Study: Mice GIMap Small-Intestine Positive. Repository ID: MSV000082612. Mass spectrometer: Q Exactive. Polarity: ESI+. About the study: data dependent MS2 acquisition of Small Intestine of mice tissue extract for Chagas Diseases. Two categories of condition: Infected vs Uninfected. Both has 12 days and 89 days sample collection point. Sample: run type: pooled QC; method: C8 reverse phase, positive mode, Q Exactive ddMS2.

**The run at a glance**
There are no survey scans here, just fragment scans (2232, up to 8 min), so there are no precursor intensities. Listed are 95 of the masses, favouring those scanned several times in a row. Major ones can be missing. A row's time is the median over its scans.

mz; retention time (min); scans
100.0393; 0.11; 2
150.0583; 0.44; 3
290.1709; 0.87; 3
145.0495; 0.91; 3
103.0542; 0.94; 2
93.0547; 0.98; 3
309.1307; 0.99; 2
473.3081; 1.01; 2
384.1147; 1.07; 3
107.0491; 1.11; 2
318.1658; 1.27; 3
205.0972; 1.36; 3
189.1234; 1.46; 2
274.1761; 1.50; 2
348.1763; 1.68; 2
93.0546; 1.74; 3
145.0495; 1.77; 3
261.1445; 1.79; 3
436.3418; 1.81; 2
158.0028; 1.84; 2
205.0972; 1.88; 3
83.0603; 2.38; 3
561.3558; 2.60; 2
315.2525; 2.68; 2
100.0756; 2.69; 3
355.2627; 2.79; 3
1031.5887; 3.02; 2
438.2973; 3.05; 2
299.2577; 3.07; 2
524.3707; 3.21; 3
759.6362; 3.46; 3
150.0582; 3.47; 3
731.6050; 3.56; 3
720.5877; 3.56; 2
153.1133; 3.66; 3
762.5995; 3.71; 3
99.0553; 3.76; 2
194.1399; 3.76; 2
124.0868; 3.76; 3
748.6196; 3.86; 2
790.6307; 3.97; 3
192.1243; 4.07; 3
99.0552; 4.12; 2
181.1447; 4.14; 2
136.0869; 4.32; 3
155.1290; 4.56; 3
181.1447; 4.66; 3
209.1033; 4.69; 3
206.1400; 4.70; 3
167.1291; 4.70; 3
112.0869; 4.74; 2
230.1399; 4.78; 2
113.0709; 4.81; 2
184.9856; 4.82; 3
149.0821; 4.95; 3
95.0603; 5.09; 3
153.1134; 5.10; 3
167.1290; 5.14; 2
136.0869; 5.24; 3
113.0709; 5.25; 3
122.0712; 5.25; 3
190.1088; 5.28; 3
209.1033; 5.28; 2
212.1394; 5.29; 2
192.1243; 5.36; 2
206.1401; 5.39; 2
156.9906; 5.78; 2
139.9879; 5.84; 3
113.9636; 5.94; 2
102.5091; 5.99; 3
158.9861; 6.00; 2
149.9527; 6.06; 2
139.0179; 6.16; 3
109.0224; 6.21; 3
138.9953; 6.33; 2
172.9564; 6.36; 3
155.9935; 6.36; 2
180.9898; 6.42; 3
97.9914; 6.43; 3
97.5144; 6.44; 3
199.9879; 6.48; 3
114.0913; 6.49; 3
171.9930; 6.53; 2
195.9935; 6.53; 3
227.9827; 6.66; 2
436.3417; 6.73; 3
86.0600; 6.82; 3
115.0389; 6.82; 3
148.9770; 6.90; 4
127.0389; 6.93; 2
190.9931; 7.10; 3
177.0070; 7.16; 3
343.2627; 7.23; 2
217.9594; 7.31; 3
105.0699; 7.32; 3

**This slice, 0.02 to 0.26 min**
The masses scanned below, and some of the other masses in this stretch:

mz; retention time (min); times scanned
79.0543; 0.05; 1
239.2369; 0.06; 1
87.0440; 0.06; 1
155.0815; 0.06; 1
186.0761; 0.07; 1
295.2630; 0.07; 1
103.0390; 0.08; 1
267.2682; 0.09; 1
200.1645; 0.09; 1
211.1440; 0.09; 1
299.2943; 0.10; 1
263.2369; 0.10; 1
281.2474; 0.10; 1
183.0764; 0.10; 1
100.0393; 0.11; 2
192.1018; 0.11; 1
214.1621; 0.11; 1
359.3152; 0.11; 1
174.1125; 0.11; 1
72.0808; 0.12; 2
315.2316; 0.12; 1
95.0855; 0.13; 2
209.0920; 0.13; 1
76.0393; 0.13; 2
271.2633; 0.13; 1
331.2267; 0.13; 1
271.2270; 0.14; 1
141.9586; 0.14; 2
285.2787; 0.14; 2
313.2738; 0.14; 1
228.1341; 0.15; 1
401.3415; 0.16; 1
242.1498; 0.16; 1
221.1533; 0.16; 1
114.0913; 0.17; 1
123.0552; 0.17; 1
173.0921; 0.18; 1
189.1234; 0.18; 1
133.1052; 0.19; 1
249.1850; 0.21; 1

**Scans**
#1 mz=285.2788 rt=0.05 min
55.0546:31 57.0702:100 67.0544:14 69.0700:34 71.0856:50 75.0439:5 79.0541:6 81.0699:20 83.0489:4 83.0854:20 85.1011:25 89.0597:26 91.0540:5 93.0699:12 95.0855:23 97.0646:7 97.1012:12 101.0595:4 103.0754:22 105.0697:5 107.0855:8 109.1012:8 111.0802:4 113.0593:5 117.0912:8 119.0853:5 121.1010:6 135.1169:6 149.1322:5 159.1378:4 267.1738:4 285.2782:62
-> Tentatively stearic acid, CCCCCCCCCCCCCCCCCC(=O)O or a related isomer (C18H36O2, [M+H]+). Confidence 0.51.
Assigned peaks:
285.2782 precursor
159.1378 C9H19O2+
149.1322 C11H17+
135.1169 C10H15+
121.1010 C9H13+
117.0912 C6H13O2+
111.0802 C7H11O+
109.1012 C8H13+
107.0855 C8H11+
103.0754 C5H11O2+
101.0595 C5H9O2+
97.1012 C7H13+
97.0646 C6H9O+
95.0855 C7H11+
93.0699 C7H9+
85.1011 C6H13+
83.0854 C6H11+
83.0489 C5H7O+
81.0699 C6H9+
79.0541 C6H7+
75.0439 C3H7O2+
71.0856 C5H11+
69.0700 C5H9+
67.0544 C5H7+
57.0702 C4H9+
55.0546 C4H7+

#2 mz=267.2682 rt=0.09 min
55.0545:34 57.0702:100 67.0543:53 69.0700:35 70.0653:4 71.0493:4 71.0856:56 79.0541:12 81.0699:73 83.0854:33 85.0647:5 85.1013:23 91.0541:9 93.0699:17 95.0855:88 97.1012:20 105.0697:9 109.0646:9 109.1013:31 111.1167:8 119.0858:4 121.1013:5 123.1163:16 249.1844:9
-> Comes out with scan 1, and together they fit one molecule, C18H36O2, as [M+H]+ there and [M+H-H2O]+ here. That would make the ion C18H35O+.
Ranked candidates for C18H34O [M+H]+:
0.05 octadec-1-yn-3-ol, C#CC(O)CCCCCCCCCCCCCCC
0.05 octadec-1-en-5-one, C=CCCC(=O)CCCCCCCCCCCCC
0.04 octadec-17-en-6-one, C=CCCCCCCCCCCC(=O)CCCCC
0.86 something else
Assigned peaks:
123.1163 C9H15+
121.1013 C9H13+
111.1167 C8H15+
109.1013 C8H13+
97.1012 C7H13+
95.0855 C7H11+
93.0699 C7H9+
85.1013 C6H13+
85.0647 C5H9O+
83.0854 C6H11+
81.0699 C6H9+
79.0541 C6H7+
71.0856 C5H11+
71.0493 C4H7O+
69.0700 C5H9+
67.0543 C5H7+
57.0702 C4H9+
55.0545 C4H7+

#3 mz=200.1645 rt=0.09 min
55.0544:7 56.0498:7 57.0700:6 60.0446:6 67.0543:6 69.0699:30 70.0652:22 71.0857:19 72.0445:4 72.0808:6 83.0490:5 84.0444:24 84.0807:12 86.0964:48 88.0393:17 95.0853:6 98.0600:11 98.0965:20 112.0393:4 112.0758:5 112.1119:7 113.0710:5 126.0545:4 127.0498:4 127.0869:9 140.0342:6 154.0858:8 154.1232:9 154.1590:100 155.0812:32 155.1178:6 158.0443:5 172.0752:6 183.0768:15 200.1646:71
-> Ion formula C11H22NO2+; adduct and structure open. Confidence 0.99.
Assigned peaks:
200.1646 precursor
154.1590 C10H20N+
154.1232 C9H16NO+
112.1119 C7H14N+
112.0758 C6H10NO+
98.0965 C6H12N+
98.0600 C5H8NO+
95.0853 C7H11+
88.0393 C3H6NO2+
86.0964 C5H12N+
84.0807 C5H10N+
84.0444 C4H6NO+
83.0490 C5H7O+
72.0808 C4H10N+
72.0445 C3H6NO+
71.0857 C5H11+
70.0652 C4H8N+
69.0699 C5H9+
67.0543 C5H7+
60.0446 C2H6NO+
57.0700 C4H9+
56.0498 C3H6N+
55.0544 C4H7+

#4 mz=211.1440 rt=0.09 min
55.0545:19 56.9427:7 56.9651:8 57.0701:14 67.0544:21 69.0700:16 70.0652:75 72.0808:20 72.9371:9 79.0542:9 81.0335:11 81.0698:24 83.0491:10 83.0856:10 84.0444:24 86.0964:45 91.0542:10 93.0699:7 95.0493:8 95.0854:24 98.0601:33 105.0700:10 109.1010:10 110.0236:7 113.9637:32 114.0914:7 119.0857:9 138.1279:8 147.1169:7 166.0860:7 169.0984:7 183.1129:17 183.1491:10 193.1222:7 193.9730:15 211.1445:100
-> Ion C11H19N2O2+, likely [M+H]+ of C11H18N2O2; structure open. Confidence 0.91.
Ranked candidates for C11H18N2O2 [M+H]+:
0.48 Cyclo(proline-leucine), CC(C)CC1NC(=O)C2CCCN2C1=O
0.52 something else
Assigned peaks:
211.1445 precursor
183.1491 C10H19N2O+
183.1129 C9H15N2O2+
166.0860 C9H12NO2+
138.1279 C9H16N+
119.0857 C9H11+
114.0914 C6H12NO+
110.0236 C5H4NO2+
109.1010 C8H13+
105.0700 C8H9+
98.0601 C5H8NO+
95.0854 C7H11+
95.0493 C6H7O+
93.0699 C7H9+
91.0542 C7H7+
86.0964 C5H12N+
84.0444 C4H6NO+
83.0856 C6H11+
83.0491 C5H7O+
81.0698 C6H9+
81.0335 C5H5O+
79.0542 C6H7+
72.0808 C4H10N+
70.0652 C4H8N+
69.0700 C5H9+
67.0544 C5H7+
57.0701 C4H9+
55.0545 C4H7+

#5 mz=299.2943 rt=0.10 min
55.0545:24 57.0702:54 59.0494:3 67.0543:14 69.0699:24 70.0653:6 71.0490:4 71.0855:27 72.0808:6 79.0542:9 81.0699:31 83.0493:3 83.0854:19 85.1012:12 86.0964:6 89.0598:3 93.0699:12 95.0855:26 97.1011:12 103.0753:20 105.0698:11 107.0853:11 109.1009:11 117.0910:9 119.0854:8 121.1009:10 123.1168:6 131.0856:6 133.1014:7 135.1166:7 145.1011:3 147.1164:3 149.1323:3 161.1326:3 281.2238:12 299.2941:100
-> C19H39O2+ fits the precursor's mass; [M+H]+ of C19H38O2. Structure not assigned.
Assigned peaks:
299.2941 precursor
149.1323 C11H17+
135.1166 C10H15+
123.1168 C9H15+
121.1009 C9H13+
117.0910 C6H13O2+
109.1009 C8H13+
107.0853 C8H11+
103.0753 C5H11O2+
97.1011 C7H13+
95.0855 C7H11+
93.0699 C7H9+
85.1012 C6H13+
83.0854 C6H11+
83.0493 C5H7O+
81.0699 C6H9+
79.0542 C6H7+
71.0855 C5H11+
71.0490 C4H7O+
69.0699 C5H9+
67.0543 C5H7+
59.0494 C3H7O+
57.0702 C4H9+
55.0545 C4H7+

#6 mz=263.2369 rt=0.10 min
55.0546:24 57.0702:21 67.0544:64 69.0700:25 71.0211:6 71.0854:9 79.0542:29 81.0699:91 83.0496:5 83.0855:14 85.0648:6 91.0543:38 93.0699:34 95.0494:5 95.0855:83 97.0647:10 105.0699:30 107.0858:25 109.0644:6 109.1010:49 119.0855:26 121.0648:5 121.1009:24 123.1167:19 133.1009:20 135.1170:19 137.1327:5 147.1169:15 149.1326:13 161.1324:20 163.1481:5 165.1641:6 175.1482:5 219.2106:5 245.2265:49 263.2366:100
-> Ion formula C18H31O+; adduct and structure open. Confidence 1.00. Likely class: Fatty Acyls.
Assigned peaks:
263.2366 precursor
245.2265 C18H29+
219.2106 C16H27+
175.1482 C13H19+
165.1641 C12H21+
163.1481 C12H19+
161.1324 C12H17+
149.1326 C11H17+
147.1169 C11H15+
137.1327 C10H17+
135.1170 C10H15+
133.1009 C10H13+
123.1167 C9H15+
121.1009 C9H13+
121.0648 C8H9O+
119.0855 C9H11+
109.1010 C8H13+
109.0644 C7H9O+
107.0858 C8H11+
105.0699 C8H9+
97.0647 C6H9O+
95.0855 C7H11+
95.0494 C6H7O+
93.0699 C7H9+
91.0543 C7H7+
85.0648 C5H9O+
83.0855 C6H11+
83.0496 C5H7O+
81.0699 C6H9+
79.0542 C6H7+
71.0854 C5H11+
69.0700 C5H9+
67.0544 C5H7+
57.0702 C4H9+
55.0546 C4H7+

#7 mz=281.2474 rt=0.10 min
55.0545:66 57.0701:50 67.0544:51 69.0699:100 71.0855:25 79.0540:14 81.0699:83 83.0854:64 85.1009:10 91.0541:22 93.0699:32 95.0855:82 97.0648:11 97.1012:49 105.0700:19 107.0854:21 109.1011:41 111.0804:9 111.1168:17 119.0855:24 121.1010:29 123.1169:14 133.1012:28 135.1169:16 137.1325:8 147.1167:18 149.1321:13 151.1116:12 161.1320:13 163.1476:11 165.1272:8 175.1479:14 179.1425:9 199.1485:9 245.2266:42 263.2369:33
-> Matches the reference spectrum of FA 18:2: C18H32O2, ion [M+H]+.
Assigned peaks:
263.2369 C18H31O+
245.2266 C18H29+
179.1425 C12H19O+
165.1272 C11H17O+
163.1476 C12H19+
151.1116 C10H15O+
149.1321 C11H17+
147.1167 C11H15+
137.1325 C10H17+
135.1169 C10H15+
133.1012 C10H13+
123.1169 C9H15+
121.1010 C9H13+
119.0855 C9H11+
111.1168 C8H15+
109.1011 C8H13+
107.0854 C8H11+
105.0700 C8H9+
97.1012 C7H13+
97.0648 C6H9O+
95.0855 C7H11+
93.0699 C7H9+
91.0541 C7H7+
85.1009 C6H13+
83.0854 C6H11+
81.0699 C6H9+
79.0540 C6H7+
71.0855 C5H11+
69.0699 C5H9+
67.0544 C5H7+
57.0701 C4H9+
55.0545 C4H7+

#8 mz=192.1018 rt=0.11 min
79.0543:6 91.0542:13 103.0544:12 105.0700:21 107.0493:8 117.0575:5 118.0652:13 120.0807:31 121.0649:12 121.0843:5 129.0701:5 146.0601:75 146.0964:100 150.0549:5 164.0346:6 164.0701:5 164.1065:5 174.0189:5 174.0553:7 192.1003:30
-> Ion formula C11H14NO2+; adduct and structure open. Confidence 0.99.
Assigned peaks:
192.1003 precursor
164.1065 C10H14NO+
164.0701 C9H10NO2+
150.0549 C8H8NO2+
146.0964 C10H12N+
146.0601 C9H8NO+
129.0701 C10H9+
121.0649 C8H9O+
120.0807 C8H10N+
118.0652 C8H8N+
107.0493 C7H7O+
105.0700 C8H9+
103.0544 C8H7+
91.0542 C7H7+
79.0543 C6H7+

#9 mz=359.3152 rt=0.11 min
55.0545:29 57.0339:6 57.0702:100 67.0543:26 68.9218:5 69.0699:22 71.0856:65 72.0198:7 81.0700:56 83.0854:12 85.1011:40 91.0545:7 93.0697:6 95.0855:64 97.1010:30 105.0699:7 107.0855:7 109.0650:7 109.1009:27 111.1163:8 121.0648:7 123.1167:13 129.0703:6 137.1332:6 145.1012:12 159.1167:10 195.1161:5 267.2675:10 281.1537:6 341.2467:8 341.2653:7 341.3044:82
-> Ion C21H43O4+, likely [M+H]+ of C21H42O4; structure open. Confidence 0.98.
Assigned peaks:
341.3044 C21H41O3+
267.2675 C18H35O+
159.1167 C12H15+
145.1012 C11H13+
137.1332 C10H17+
123.1167 C9H15+
121.0648 C8H9O+
111.1163 C8H15+
109.1009 C8H13+
109.0650 C7H9O+
107.0855 C8H11+
105.0699 C8H9+
97.1010 C7H13+
95.0855 C7H11+
93.0697 C7H9+
91.0545 C7H7+
85.1011 C6H13+
83.0854 C6H11+
81.0700 C6H9+
71.0856 C5H11+
69.0699 C5H9+
67.0543 C5H7+
57.0702 C4H9+
57.0339 C3H5O+
55.0545 C4H7+

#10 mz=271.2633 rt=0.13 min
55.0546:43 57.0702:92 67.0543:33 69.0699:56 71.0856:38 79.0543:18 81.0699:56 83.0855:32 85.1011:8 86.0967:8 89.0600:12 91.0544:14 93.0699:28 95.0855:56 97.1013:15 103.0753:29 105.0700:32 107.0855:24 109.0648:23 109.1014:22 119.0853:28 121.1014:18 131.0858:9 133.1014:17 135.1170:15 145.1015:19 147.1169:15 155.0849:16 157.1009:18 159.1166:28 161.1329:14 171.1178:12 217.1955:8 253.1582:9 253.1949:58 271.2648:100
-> Ion C17H35O2+, likely [M+H]+ of C17H34O2; structure open. Confidence 0.99.
Assigned peaks:
271.2648 precursor
135.1170 C10H15+
121.1014 C9H13+
109.1014 C8H13+
107.0855 C8H11+
103.0753 C5H11O2+
97.1013 C7H13+
95.0855 C7H11+
93.0699 C7H9+
85.1011 C6H13+
83.0855 C6H11+
81.0699 C6H9+
79.0543 C6H7+
71.0856 C5H11+
69.0699 C5H9+
67.0543 C5H7+
57.0702 C4H9+
55.0546 C4H7+

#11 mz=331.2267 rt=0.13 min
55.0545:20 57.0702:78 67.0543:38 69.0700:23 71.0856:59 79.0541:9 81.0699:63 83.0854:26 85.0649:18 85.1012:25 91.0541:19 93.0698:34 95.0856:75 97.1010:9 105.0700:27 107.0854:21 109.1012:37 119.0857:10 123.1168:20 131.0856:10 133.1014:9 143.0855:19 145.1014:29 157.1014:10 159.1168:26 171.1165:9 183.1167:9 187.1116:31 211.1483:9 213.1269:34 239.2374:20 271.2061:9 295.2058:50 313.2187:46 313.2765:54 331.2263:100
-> Ion formula C21H31O3+; adduct and structure open. Confidence 1.00.
Assigned peaks:
331.2263 precursor
295.2058 C21H27O+
271.2061 C19H27O+
213.1269 C15H17O+
211.1483 C16H19+
187.1116 C13H15O+
183.1167 C14H15+
171.1165 C13H15+
159.1168 C12H15+
157.1014 C12H13+
145.1014 C11H13+
143.0855 C11H11+
133.1014 C10H13+
131.0856 C10H11+
123.1168 C9H15+
119.0857 C9H11+
109.1012 C8H13+
107.0854 C8H11+
105.0700 C8H9+
97.1010 C7H13+
95.0856 C7H11+
93.0698 C7H9+
91.0541 C7H7+
85.1012 C6H13+
85.0649 C5H9O+
83.0854 C6H11+
81.0699 C6H9+
79.0541 C6H7+
71.0856 C5H11+
69.0700 C5H9+
67.0543 C5H7+
57.0702 C4H9+
55.0545 C4H7+

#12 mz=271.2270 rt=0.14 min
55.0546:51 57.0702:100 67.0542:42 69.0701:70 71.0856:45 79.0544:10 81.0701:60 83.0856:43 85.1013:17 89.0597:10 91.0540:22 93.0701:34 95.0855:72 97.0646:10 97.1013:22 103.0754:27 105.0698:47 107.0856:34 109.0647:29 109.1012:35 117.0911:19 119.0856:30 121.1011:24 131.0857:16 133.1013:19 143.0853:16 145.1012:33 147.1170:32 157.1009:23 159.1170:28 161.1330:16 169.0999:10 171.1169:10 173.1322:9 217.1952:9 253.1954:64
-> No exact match. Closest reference: MG 12:0 ([M+H-H2O]+ 257.2111), shifted by +14.0157 (+CH2). Ion formula C16H31O3+. The link is tentative.
Assigned peaks:
173.1322 C13H17+
147.1170 C11H15+
145.1012 C11H13+
133.1013 C10H13+
121.1011 C9H13+
119.0856 C9H11+
117.0911 C6H13O2+
109.1012 C8H13+
107.0856 C8H11+
105.0698 C8H9+
103.0754 C5H11O2+
97.1013 C7H13+
97.0646 C6H9O+
95.0855 C7H11+
93.0701 C7H9+
91.0540 C7H7+
85.1013 C6H13+
83.0856 C6H11+
81.0701 C6H9+
79.0544 C6H7+
71.0856 C5H11+
69.0701 C5H9+
67.0542 C5H7+
57.0702 C4H9+
55.0546 C4H7+

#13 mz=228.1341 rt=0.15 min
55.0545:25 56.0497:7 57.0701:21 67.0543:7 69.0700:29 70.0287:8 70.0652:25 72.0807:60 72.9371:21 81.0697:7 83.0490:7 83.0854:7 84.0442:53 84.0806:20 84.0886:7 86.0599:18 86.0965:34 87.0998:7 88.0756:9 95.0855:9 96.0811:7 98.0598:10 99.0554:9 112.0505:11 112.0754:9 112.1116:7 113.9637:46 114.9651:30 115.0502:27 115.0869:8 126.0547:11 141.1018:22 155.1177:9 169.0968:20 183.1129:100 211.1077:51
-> Ion formula C10H18N3O3+; adduct and structure open. Confidence 0.92.
Ranked candidates for C10H17N3O3 [M+H]+:
0.13 CC(C)C1NC(=O)C(CCC(N)=O)NC1=O (in silico)
0.08 Cordycedipeptide A, CCC(C)C1NC(=O)C(CC(N)=O)NC1=O
0.05 CC(C)CC1NC(=O)C(CC(N)=O)NC1=O
0.74 something else
Assigned peaks:
211.1077 C10H15N2O3+
183.1129 C9H15N2O2+
169.0968 C8H13N2O2+
155.1177 C8H15N2O+
141.1018 C7H13N2O+
126.0547 C6H8NO2+
115.0869 C5H11N2O+
115.0502 C4H7N2O2+
112.1116 C7H14N+
112.0754 C6H10NO+
112.0505 C4H6N3O+
99.0554 C4H7N2O+
98.0598 C5H8NO+
96.0811 C6H10N+
95.0855 C7H11+
88.0756 C4H10NO+
86.0965 C5H12N+
86.0599 C4H8NO+
84.0806 C5H10N+
84.0442 C4H6NO+
83.0854 C6H11+
83.0490 C5H7O+
81.0697 C6H9+
72.0807 C4H10N+
70.0652 C4H8N+
70.0287 C3H4NO+
69.0700 C5H9+
67.0543 C5H7+
57.0701 C4H9+
56.0497 C3H6N+
55.0545 C4H7+

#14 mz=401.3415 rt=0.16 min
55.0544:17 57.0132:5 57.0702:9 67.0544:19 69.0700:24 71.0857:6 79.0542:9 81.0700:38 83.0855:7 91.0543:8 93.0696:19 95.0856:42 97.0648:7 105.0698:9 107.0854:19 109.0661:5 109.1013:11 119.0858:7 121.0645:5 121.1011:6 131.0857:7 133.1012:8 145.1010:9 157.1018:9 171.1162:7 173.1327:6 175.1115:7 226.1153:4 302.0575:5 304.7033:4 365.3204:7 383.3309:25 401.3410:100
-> Ion formula C27H45O2+; adduct and structure open. Confidence 1.00.
Assigned peaks:
401.3410 precursor
383.3309 C27H43O+
365.3204 C27H41+
175.1115 C12H15O+
173.1327 C13H17+
171.1162 C13H15+
157.1018 C12H13+
145.1010 C11H13+
133.1012 C10H13+
131.0857 C10H11+
121.1011 C9H13+
121.0645 C8H9O+
119.0858 C9H11+
109.1013 C8H13+
107.0854 C8H11+
105.0698 C8H9+
97.0648 C6H9O+
95.0856 C7H11+
93.0696 C7H9+
91.0543 C7H7+
83.0855 C6H11+
81.0700 C6H9+
79.0542 C6H7+
71.0857 C5H11+
69.0700 C5H9+
67.0544 C5H7+
57.0702 C4H9+
55.0544 C4H7+

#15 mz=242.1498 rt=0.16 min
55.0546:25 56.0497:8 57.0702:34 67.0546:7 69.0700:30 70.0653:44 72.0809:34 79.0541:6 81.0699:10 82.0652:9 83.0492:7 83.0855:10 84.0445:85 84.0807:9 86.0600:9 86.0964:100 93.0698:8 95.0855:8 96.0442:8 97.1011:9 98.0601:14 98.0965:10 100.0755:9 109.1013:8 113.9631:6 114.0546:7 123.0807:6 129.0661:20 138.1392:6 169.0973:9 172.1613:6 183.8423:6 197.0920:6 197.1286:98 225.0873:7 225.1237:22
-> Ion C11H20N3O3+, likely [M+H]+ of C11H19N3O3; structure open. Confidence 0.70. Likely class: Carboxylic acids and derivatives.
Ranked candidates for C11H19N3O3 [M+H]+:
0.45 CC(C)CC1NC(=O)C(CCC(N)=O)NC1=O
0.07 3-(5-butan-2-yl-3,6-dioxopiperazin-2-yl)propanamide, CCC(C)C1NC(=O)C(CCC(N)=O)NC1=O (in silico)
0.48 something else
Assigned peaks:
225.1237 C11H17N2O3+
197.1286 C10H17N2O2+
197.0920 C9H13N2O3+
169.0973 C8H13N2O2+
129.0661 C5H9N2O2+
123.0807 C8H11O+
114.0546 C5H8NO2+
109.1013 C8H13+
100.0755 C5H10NO+
98.0965 C6H12N+
98.0601 C5H8NO+
97.1011 C7H13+
96.0442 C5H6NO+
95.0855 C7H11+
93.0698 C7H9+
86.0964 C5H12N+
86.0600 C4H8NO+
84.0807 C5H10N+
84.0445 C4H6NO+
83.0855 C6H11+
83.0492 C5H7O+
82.0652 C5H8N+
81.0699 C6H9+
79.0541 C6H7+
72.0809 C4H10N+
70.0653 C4H8N+
69.0700 C5H9+
67.0546 C5H7+
57.0702 C4H9+
56.0497 C3H6N+
55.0546 C4H7+

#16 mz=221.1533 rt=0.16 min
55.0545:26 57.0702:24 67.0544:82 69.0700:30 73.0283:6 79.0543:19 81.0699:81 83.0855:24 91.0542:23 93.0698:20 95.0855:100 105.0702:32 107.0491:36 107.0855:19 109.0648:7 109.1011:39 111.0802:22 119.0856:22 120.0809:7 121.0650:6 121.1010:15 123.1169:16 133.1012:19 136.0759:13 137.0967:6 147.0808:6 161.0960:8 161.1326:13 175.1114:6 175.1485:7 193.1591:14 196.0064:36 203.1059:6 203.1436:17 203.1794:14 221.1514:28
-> Ion formula C14H21O2+; adduct and structure open. Confidence 1.00.
Assigned peaks:
221.1514 precursor
203.1436 C14H19O+
193.1591 C13H21O+
175.1485 C13H19+
175.1114 C12H15O+
161.1326 C12H17+
161.0960 C11H13O+
147.0808 C10H11O+
137.0967 C9H13O+
133.1012 C10H13+
123.1169 C9H15+
121.1010 C9H13+
121.0650 C8H9O+
119.0856 C9H11+
111.0802 C7H11O+
109.1011 C8H13+
109.0648 C7H9O+
107.0855 C8H11+
107.0491 C7H7O+
105.0702 C8H9+
95.0855 C7H11+
93.0698 C7H9+
91.0542 C7H7+
83.0855 C6H11+
81.0699 C6H9+
79.0543 C6H7+
73.0283 C3H5O2+
69.0700 C5H9+
67.0544 C5H7+
57.0702 C4H9+
55.0545 C4H7+

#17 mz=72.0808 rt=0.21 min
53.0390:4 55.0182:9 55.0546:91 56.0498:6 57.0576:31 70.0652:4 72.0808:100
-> Ion C4H10N+, likely [M+H]+ of C4H9N; structure open. Confidence 0.91.
Ranked candidates:
0.24 Pyrrolidine, C1CCNC1 as [M+H]+
0.05 1-amino-2-methylpropan-2-ol, CC(C)(O)CN as [M+H-H2O]+
0.71 something else
Assigned peaks:
72.0808 precursor
56.0498 C3H6N+
55.0546 C4H7+

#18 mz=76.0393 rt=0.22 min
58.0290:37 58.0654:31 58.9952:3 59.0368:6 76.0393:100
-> Ion C2H6NO2+, likely [M+H]+ of C2H5NO2; structure open. Confidence 0.97.
Ranked candidates for C2H5NO2 [M+H]+:
0.22 aci-nitroethane, CC=[N+]([O-])O
0.11 Acetohydroxamic acid, CC(=O)NO
0.04 N-hydroxy-N-methylformamide, CN(O)C=O
0.03 N-methoxymethanimine oxide, C=[N+]([O-])OC
0.60 something else
Assigned peaks:
76.0393 precursor
58.0290 C2H4NO+

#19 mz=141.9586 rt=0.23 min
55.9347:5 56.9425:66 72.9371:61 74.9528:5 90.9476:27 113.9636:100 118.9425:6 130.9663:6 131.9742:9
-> Reads as inorganic or metal-containing ion. Confidence 0.80.

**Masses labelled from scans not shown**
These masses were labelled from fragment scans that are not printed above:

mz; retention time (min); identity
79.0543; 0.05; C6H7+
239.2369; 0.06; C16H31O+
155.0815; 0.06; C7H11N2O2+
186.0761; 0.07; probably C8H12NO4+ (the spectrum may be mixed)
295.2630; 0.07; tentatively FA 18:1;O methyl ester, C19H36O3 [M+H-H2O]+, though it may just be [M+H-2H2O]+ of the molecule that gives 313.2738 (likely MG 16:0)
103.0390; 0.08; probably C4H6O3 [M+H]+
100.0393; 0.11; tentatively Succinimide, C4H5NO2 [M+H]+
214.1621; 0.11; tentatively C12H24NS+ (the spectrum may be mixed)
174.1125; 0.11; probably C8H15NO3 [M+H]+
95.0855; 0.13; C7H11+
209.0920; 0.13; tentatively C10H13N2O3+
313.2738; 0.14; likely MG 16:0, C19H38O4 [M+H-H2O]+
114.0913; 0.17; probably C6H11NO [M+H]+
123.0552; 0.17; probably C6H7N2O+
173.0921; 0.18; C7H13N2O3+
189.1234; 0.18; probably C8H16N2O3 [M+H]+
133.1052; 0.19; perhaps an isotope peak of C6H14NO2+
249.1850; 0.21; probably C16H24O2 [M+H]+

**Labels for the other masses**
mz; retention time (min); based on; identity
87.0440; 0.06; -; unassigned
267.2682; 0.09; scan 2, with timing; probably [M+H-H2O]+ of the molecule that gives 285.2787 (tentatively stearic acid or an isomer)
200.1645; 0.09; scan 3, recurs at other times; C11H22NO2+ (perhaps background, or a peak's tail)
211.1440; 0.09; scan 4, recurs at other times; probably C11H18N2O2 [M+H]+ (perhaps background, or a peak's tail)
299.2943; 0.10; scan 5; probably C19H38O2 [M+H]+
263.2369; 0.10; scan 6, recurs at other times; C18H31O+ (perhaps background, or a peak's tail)
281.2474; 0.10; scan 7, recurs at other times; putatively FA 18:2, C18H32O2 [M+H]+ (perhaps background, or a peak's tail)
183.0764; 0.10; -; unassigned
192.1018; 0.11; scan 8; C11H14NO2+
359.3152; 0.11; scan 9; probably C21H42O4 [M+H]+
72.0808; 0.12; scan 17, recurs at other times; probably C4H9N [M+H]+ (perhaps background, or a peak's tail)
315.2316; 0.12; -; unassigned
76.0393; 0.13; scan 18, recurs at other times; probably C2H5NO2 [M+H]+ (perhaps background, or a peak's tail)
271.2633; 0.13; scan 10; probably C17H34O2 [M+H]+
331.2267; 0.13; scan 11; C21H31O3+
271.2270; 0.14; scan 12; C16H31O3+
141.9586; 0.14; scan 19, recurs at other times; probably an inorganic or metal-containing ion (perhaps background, or a peak's tail)
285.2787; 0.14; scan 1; tentatively stearic acid or an isomer, C18H36O2 [M+H]+
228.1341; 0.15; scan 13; C10H18N3O3+
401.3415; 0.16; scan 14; C27H45O2+
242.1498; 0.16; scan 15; probably C11H19N3O3 [M+H]+
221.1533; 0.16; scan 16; C14H21O2+

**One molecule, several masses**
- At 0.14 min, 2 masses probably come from one molecule, tentatively stearic acid or an isomer (C18H36O2): 285.2787 [M+H]+ and 267.2682 [M+H-H2O]+.